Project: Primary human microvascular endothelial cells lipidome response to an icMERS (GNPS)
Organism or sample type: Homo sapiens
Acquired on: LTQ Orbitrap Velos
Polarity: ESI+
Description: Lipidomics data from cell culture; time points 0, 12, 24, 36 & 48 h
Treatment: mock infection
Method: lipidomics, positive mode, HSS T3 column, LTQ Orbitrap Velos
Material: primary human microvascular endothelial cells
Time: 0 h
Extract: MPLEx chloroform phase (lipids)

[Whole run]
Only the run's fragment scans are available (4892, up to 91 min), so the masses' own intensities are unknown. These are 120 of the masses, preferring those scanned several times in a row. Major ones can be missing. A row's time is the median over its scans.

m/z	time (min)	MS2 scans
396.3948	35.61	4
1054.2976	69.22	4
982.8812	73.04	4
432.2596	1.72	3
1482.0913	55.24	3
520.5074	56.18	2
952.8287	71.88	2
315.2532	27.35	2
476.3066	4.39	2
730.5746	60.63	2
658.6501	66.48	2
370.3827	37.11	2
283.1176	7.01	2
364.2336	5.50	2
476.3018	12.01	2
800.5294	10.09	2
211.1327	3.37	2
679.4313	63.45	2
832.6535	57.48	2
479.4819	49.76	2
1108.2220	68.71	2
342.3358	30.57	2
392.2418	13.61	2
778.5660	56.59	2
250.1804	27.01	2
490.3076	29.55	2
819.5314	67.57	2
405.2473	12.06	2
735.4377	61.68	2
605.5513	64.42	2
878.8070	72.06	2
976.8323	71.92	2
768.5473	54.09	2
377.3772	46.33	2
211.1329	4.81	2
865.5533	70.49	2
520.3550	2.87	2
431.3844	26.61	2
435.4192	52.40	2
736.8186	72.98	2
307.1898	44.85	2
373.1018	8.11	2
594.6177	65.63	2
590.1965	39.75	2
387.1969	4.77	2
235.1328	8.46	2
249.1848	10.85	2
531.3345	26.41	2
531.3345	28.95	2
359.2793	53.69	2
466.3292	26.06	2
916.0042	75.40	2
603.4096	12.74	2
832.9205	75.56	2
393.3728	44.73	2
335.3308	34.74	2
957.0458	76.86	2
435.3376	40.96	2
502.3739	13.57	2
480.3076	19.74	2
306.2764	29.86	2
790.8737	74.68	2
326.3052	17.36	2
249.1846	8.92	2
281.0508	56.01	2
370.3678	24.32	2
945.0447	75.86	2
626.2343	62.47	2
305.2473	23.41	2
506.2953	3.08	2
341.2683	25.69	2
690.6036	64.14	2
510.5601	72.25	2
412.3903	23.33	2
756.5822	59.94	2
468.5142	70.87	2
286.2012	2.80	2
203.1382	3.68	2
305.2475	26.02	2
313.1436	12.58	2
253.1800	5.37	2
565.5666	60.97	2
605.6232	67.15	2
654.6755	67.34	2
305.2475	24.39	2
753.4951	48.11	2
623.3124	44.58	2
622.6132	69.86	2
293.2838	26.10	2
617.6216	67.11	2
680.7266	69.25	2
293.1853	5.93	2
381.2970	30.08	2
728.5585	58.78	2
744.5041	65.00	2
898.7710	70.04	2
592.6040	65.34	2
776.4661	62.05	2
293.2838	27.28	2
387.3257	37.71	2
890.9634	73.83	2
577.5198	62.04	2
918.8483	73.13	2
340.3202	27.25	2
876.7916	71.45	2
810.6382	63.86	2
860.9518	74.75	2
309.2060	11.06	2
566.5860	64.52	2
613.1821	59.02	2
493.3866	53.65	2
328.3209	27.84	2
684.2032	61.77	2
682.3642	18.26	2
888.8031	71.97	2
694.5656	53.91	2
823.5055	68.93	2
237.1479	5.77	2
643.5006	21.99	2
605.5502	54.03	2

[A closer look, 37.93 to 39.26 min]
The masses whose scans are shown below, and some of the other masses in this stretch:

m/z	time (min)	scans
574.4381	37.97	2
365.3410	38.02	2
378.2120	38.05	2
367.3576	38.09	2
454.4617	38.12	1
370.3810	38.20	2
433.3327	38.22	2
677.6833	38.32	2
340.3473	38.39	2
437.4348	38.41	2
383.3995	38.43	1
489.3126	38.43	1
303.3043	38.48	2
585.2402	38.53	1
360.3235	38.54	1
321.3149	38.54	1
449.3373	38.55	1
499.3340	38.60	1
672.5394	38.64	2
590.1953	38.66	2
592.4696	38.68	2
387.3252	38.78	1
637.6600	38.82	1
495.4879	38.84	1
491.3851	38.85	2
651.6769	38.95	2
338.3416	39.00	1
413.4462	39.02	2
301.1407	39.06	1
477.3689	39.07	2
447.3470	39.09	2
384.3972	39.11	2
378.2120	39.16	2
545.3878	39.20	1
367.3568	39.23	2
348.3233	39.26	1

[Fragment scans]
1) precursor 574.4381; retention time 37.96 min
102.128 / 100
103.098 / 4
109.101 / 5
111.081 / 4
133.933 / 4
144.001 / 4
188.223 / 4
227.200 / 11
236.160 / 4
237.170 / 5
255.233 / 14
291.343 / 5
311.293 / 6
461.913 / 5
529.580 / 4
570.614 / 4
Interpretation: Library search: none. No formula scored well. Small ions: 109.101 C8H13+, 102.128 C6H16N+.

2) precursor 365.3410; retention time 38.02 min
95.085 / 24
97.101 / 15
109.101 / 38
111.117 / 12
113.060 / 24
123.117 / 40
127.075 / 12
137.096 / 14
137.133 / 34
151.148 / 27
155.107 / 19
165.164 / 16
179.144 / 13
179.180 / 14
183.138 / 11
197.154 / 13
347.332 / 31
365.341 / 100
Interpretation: Composition C24H45O2+; not identified further. (p = 0.96).
Peaks:
- 365.341 C24H45O2+ (precursor)
- 347.332 C24H43O+ (H2O lost)
- 197.154 C12H21O2+
- 183.138 C11H19O2+
- 179.180 C13H23+
- 179.144 C12H19O+
- 165.164 C12H21+
- 155.107 C9H15O2+
- 151.148 C11H19+
- 137.133 C10H17+
- 137.096 C9H13O+
- 127.075 C7H11O2+
- 123.117 C9H15+
- 113.060 C6H9O2+
- 111.117 C8H15+
- 109.101 C8H13+
- 97.101 C7H13+
- 95.085 C7H11+

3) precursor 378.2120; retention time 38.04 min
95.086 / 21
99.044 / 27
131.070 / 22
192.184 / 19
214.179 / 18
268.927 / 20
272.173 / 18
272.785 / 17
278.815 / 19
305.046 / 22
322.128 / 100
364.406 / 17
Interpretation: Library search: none. No formula scored well. Small ions: 131.070 C6H11O3+, 95.086 C7H11+.

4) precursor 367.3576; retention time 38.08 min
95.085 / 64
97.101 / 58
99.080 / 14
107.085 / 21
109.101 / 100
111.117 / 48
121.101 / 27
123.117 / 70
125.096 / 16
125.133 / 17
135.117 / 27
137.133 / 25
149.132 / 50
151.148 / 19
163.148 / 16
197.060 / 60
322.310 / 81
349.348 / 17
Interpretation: Likely formula C24H46O2 ([M+H]+, ion C24H47O2+). (p = 0.91).
Peaks:
- 349.348 C24H45O+ (H2O lost)
- 163.148 C12H19+
- 151.148 C11H19+
- 149.132 C11H17+
- 137.133 C10H17+
- 135.117 C10H15+
- 125.133 C9H17+
- 125.096 C8H13O+
- 123.117 C9H15+
- 121.101 C9H13+
- 111.117 C8H15+
- 109.101 C8H13+
- 107.085 C8H11+
- 99.080 C6H11O+
- 97.101 C7H13+
- 95.085 C7H11+

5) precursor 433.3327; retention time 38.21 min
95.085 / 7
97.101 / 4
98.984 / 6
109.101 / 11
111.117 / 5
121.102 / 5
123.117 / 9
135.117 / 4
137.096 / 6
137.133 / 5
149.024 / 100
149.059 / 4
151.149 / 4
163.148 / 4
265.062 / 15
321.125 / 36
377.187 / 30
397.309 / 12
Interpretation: Likely formula C27H44O4 ([M+H]+, ion C27H45O4+). (p = 0.80).
Peaks:
- 163.148 C12H19+
- 149.024 C8H5O3+
- 137.133 C10H17+
- 137.096 C9H13O+
- 123.117 C9H15+
- 121.102 C9H13+
- 111.117 C8H15+
- 109.101 C8H13+
- 97.101 C7H13+
- 95.085 C7H11+

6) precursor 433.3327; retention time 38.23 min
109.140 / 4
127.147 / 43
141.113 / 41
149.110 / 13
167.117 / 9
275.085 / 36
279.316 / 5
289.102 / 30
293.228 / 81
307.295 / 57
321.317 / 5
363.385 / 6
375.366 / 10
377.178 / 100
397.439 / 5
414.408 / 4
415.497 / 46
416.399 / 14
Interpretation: Ion formula probably C27H45O4+. This scan alone may not settle the call. Some main peaks are unassigned, so the spectrum may be mixed.

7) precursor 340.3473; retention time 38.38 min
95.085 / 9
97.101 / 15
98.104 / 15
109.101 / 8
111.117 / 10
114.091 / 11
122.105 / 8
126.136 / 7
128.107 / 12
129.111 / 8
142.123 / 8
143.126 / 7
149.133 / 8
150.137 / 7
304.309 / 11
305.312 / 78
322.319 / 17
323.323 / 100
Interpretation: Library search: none. No formula scored well. Precursor loses H2O + NH3 to 305.312. Small ions: 128.107 C7H14NO+, 114.091 C6H12NO+, 111.117 C8H15+, 109.101 C8H13+, 97.101 C7H13+, 95.085 C7H11+.

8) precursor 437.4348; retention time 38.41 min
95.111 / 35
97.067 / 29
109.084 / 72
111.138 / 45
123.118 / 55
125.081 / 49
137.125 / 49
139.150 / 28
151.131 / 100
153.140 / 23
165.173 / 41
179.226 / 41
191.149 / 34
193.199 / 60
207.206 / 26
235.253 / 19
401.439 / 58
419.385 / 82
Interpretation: Composition C29H57O2+; not identified further. This scan alone may not settle the call. Some main peaks are unassigned, so the spectrum may be mixed.

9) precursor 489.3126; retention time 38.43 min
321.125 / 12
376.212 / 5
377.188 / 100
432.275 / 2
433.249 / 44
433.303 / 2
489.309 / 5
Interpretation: Likely formula C29H45O4P ([M+H]+, ion C29H46O4P+). (p = 0.92).
Candidates for C29H45O4P [M+H]+, with the chance of each:
- bis(2,4-ditert-butylphenyl) methyl phosphate, COP(=O)(Oc1ccc(C(C)(C)C)cc1C(C)(C)C)Oc1ccc(C(C)(C)C)cc1C(C)(C)C 0.37
- not listed 0.63
Peaks:
- 489.309 C29H46O4P+ (precursor)
- 433.249 C25H38O4P+ (C4H8 lost)
- 377.188 C21H30O4P+
- 321.125 C17H22O4P+

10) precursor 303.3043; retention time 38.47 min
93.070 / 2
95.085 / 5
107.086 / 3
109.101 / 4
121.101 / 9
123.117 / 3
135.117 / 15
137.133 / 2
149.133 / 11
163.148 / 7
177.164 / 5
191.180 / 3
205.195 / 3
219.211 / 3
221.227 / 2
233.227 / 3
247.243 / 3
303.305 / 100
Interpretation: Composition C22H39+; not identified further. (p = 1.00).
Candidates for C22H38 [M+H]+, with the chance of each:
- CCC=CCC=CCC=CCC=CCCCCCCCCC (in silico) 0.11
- not listed 0.89
Peaks:
- 303.305 C22H39+ (precursor)
- 247.243 C18H31+ (C4H8 lost)
- 233.227 C17H29+ (C5H10 lost)
- 221.227 C16H29+ (C6H10 lost)
- 219.211 C16H27+ (C6H12 lost)
- 205.195 C15H25+ (C7H14 lost)
- 191.180 C14H23+
- 177.164 C13H21+
- 163.148 C12H19+
- 149.133 C11H17+
- 137.133 C10H17+
- 135.117 C10H15+
- 123.117 C9H15+
- 121.101 C9H13+
- 109.101 C8H13+
- 107.086 C8H11+
- 95.085 C7H11+
- 93.070 C7H9+

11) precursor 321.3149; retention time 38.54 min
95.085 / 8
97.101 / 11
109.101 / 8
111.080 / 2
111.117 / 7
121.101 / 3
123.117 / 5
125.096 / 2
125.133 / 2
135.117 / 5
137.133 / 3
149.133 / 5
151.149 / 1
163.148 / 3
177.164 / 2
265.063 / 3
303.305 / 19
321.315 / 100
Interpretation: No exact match. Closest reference: Lactobacillic acid, CCCCCCC1CC1CCCCCCCCCC(=O)O ([M+H-H2O]+ 279.2682), shifted by +42.0470 (+C3H6). Ion formula C22H41O+.
Peaks:
- 321.315 C22H41O+ (precursor)
- 303.305 C22H39+ (H2O lost)
- 177.164 C13H21+
- 163.148 C12H19+
- 151.149 C11H19+
- 149.133 C11H17+
- 137.133 C10H17+
- 135.117 C10H15+
- 125.133 C9H17+
- 125.096 C8H13O+
- 123.117 C9H15+
- 121.101 C9H13+
- 111.117 C8H15+
- 111.080 C7H11O+
- 109.101 C8H13+
- 97.101 C7H13+
- 95.085 C7H11+

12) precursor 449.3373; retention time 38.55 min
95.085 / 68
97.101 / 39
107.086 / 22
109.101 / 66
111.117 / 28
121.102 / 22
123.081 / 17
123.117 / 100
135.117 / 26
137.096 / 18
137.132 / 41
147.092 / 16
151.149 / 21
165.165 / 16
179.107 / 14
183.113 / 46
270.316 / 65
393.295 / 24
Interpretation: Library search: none. Formula candidates: C26H45N2O4+, score 0.70. If right, neutral C26H44N2O4, [M+H]+. If C26H45N2O4+: assigned product ions: 270.316 C18H40N+, 183.113 C9H15N2O2+, 179.107 C11H15O2+, 165.165 C12H21+, 151.149 C11H19+, 147.092 C9H11N2+, 137.132 C10H17+, 137.096 C9H13O+, 135.117 C10H15+, 123.117 C9H15+, 123.081 C8H11O+, 121.102 C9H13+, 111.117 C8H15+, 109.101 C8H13+, 107.086 C8H11+, 97.101 C7H13+, 95.085 C7H11+.

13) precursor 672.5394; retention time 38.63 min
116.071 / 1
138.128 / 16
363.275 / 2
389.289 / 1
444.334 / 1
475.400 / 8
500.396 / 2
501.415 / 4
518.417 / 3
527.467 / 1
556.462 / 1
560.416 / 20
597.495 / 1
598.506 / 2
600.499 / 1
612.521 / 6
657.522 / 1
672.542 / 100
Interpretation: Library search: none. Formula candidates: C38H74NO8+, score 0.69. If right, neutral C38H73NO8, [M+H]+. If C38H74NO8+: peaks explained: 612.521 C36H70NO6+, 598.506 C35H68NO6+, 560.416 C30H58NO8+, 527.467 C32H63O5+, 501.415 C29H57O6+, 500.396 C28H54NO6+, 475.400 C27H55O6+, 389.289 C21H41O6+, 363.275 C19H39O6+, 138.128 C9H16N+, 116.071 C5H10NO2+. Precursor loses C2H4O2 to 612.521.

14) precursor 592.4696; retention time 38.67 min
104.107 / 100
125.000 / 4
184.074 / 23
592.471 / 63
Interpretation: [M+H]+ of LPC O-24:1, C32H66NO6P. (p = 0.94).
Peaks:
- 592.471 C32H67NO6P+ (precursor)
- 184.074 C5H15NO4P+
- 104.107 C5H14NO+

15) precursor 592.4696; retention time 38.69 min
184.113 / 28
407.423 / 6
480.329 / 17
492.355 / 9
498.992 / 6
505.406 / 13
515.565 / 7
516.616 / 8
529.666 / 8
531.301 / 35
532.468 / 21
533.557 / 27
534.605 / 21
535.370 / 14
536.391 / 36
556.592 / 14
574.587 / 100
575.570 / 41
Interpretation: Composition C32H67NO6P+; not identified further. This scan alone may not settle the call. Some main peaks are unassigned, so the spectrum may be mixed.

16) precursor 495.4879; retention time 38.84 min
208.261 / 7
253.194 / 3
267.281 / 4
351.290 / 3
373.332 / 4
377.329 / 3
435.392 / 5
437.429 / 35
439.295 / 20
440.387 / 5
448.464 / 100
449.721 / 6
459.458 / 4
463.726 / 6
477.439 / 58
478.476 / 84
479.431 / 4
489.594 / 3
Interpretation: Ion formula probably C31H63N2O2+. This scan alone may not settle the call. Some main peaks are unassigned, so the spectrum may be mixed.

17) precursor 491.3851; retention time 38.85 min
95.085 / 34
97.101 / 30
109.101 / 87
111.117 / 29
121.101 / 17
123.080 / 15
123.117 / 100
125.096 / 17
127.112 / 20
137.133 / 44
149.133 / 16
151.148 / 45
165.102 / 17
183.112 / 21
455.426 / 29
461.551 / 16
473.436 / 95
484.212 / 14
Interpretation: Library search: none. No formula scored well. Small ions: 151.148 C11H19+, 149.133 C11H17+, 137.133 C10H17+, 125.096 C8H13O+, 123.117 C9H15+, 121.101 C9H13+, 111.117 C8H15+, 109.101 C8H13+, 97.101 C7H13+, 95.085 C7H11+.

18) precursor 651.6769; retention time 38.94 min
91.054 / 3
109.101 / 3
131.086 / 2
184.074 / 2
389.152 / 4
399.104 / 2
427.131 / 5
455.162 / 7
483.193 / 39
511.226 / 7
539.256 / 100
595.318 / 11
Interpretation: Composition C42H87N2O2+; not identified further. This scan alone may not settle the call. Some main peaks are unassigned, so the spectrum may be mixed.

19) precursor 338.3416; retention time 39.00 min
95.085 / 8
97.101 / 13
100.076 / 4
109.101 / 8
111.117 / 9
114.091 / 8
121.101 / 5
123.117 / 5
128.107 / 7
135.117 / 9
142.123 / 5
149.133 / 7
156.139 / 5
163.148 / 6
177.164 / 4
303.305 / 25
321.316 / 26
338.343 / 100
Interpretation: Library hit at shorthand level: FA 22:1 amide | C22H43NO | [M+H]+. Class: fatty acid amide.
Peaks:
- 338.343 C22H44NO+ (precursor)
- 321.316 C22H41O+ (NH3 lost)
- 303.305 C22H39+ (H2O + NH3 lost)
- 177.164 C13H21+
- 163.148 C12H19+
- 156.139 C9H18NO+
- 149.133 C11H17+
- 142.123 C8H16NO+
- 135.117 C10H15+
- 128.107 C7H14NO+
- 123.117 C9H15+
- 121.101 C9H13+
- 114.091 C6H12NO+
- 111.117 C8H15+
- 109.101 C8H13+
- 97.101 C7H13+

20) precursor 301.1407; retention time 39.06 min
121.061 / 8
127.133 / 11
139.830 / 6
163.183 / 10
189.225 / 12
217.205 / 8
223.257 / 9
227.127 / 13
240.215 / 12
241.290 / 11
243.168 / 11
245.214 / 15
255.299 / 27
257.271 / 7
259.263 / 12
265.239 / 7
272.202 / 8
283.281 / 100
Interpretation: Composition C16H22NaO4+; not identified further. This scan alone may not settle the call. Some main peaks are unassigned, so the spectrum may be mixed.

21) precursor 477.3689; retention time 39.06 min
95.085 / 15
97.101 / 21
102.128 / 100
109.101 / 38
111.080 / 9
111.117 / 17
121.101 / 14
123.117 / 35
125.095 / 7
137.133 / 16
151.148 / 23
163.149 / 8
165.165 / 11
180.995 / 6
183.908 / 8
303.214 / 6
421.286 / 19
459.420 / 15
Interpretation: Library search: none. Formula candidates: C28H49N2O4+, score 0.54. If right, neutral C28H48N2O4, [M+H]+. If C28H49N2O4+: assigned product ions: 163.149 C12H19+, 151.148 C11H19+, 137.133 C10H17+, 123.117 C9H15+, 121.101 C9H13+, 111.117 C8H15+, 111.080 C7H11O+, 109.101 C8H13+, 102.128 C6H16N+, 97.101 C7H13+, 95.085 C7H11+.

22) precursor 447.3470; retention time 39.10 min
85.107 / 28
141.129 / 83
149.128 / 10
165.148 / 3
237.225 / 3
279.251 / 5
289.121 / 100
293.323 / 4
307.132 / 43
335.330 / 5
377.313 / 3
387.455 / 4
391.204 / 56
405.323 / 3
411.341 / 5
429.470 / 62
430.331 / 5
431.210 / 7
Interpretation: Ion formula probably C28H47O4+. Some main peaks are unassigned, so the spectrum may be mixed.

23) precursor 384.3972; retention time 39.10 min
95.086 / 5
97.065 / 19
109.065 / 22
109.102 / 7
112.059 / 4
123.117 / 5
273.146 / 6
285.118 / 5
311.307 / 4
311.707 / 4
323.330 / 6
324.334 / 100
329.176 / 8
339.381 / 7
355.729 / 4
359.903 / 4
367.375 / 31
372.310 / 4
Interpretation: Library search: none. No formula scored well. Small ions: 123.117 C9H15+, 109.102 C8H13+, 109.065 C7H9O+.

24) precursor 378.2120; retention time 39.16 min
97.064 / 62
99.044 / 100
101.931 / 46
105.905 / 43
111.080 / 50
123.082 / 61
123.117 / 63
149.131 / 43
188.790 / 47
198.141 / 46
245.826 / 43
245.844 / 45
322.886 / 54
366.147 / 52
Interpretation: Ion formula probably C17H32NO8+. The call may need more than this one scan.

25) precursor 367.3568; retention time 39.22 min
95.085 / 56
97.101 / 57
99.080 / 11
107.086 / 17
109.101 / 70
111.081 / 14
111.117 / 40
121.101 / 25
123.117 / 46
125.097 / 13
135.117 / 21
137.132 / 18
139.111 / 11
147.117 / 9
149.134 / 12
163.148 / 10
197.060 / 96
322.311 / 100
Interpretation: Likely formula C24H46O2 ([M+H]+, ion C24H47O2+). (p = 0.90).
Peaks:
- 163.148 C12H19+
- 147.117 C11H15+
- 139.111 C9H15O+
- 137.132 C10H17+
- 135.117 C10H15+
- 125.097 C8H13O+
- 123.117 C9H15+
- 121.101 C9H13+
- 111.117 C8H15+
- 111.081 C7H11O+
- 109.101 C8H13+
- 107.086 C8H11+
- 99.080 C6H11O+
- 97.101 C7H13+
- 95.085 C7H11+

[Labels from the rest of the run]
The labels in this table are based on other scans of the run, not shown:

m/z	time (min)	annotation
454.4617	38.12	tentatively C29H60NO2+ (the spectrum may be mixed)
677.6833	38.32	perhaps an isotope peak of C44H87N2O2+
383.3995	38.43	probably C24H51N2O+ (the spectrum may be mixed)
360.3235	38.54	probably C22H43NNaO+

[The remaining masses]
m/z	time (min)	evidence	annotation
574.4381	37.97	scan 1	not assigned
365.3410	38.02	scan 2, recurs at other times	C24H45O2+ (perhaps background, or a peak's tail)
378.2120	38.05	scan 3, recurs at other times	not assigned (perhaps background, or a peak's tail)
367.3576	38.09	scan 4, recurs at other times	probably C24H46O2 [M+H]+ (perhaps background, or a peak's tail)
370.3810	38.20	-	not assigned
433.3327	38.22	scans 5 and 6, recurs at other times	probably C27H44O4 [M+H]+ (perhaps background, or a peak's tail)
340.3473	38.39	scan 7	not assigned
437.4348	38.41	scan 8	probably C29H57O2+ (the spectrum may be mixed)
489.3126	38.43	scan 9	probably C29H45O4P [M+H]+
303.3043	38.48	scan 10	C22H39+
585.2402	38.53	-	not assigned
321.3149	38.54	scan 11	C22H41O+
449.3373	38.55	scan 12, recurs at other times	not assigned (perhaps background, or a peak's tail)
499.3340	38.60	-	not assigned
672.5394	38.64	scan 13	not assigned
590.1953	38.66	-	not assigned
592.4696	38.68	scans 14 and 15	LPC O-24:1, C32H66NO6P [M+H]+
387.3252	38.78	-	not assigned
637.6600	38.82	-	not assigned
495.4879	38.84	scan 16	tentatively C31H63N2O2+ (the spectrum may be mixed)
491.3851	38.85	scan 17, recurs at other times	not assigned (perhaps background, or a peak's tail)
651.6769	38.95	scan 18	probably C42H87N2O2+ (the spectrum may be mixed)
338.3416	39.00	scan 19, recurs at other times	putatively FA 22:1 amide, C22H43NO [M+H]+, usually a lab contaminant (perhaps background, or a peak's tail)
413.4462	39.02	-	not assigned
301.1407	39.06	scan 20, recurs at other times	probably C16H22NaO4+ (the spectrum may be mixed) (perhaps background, or a peak's tail)
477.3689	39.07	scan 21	not assigned
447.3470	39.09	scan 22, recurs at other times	tentatively C28H47O4+ (the spectrum may be mixed) (perhaps background, or a peak's tail)
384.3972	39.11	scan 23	not assigned
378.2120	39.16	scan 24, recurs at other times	tentatively C17H32NO8+ (perhaps background, or a peak's tail)
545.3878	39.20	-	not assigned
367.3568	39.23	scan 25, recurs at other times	probably C24H46O2 [M+H]+ (perhaps background, or a peak's tail)
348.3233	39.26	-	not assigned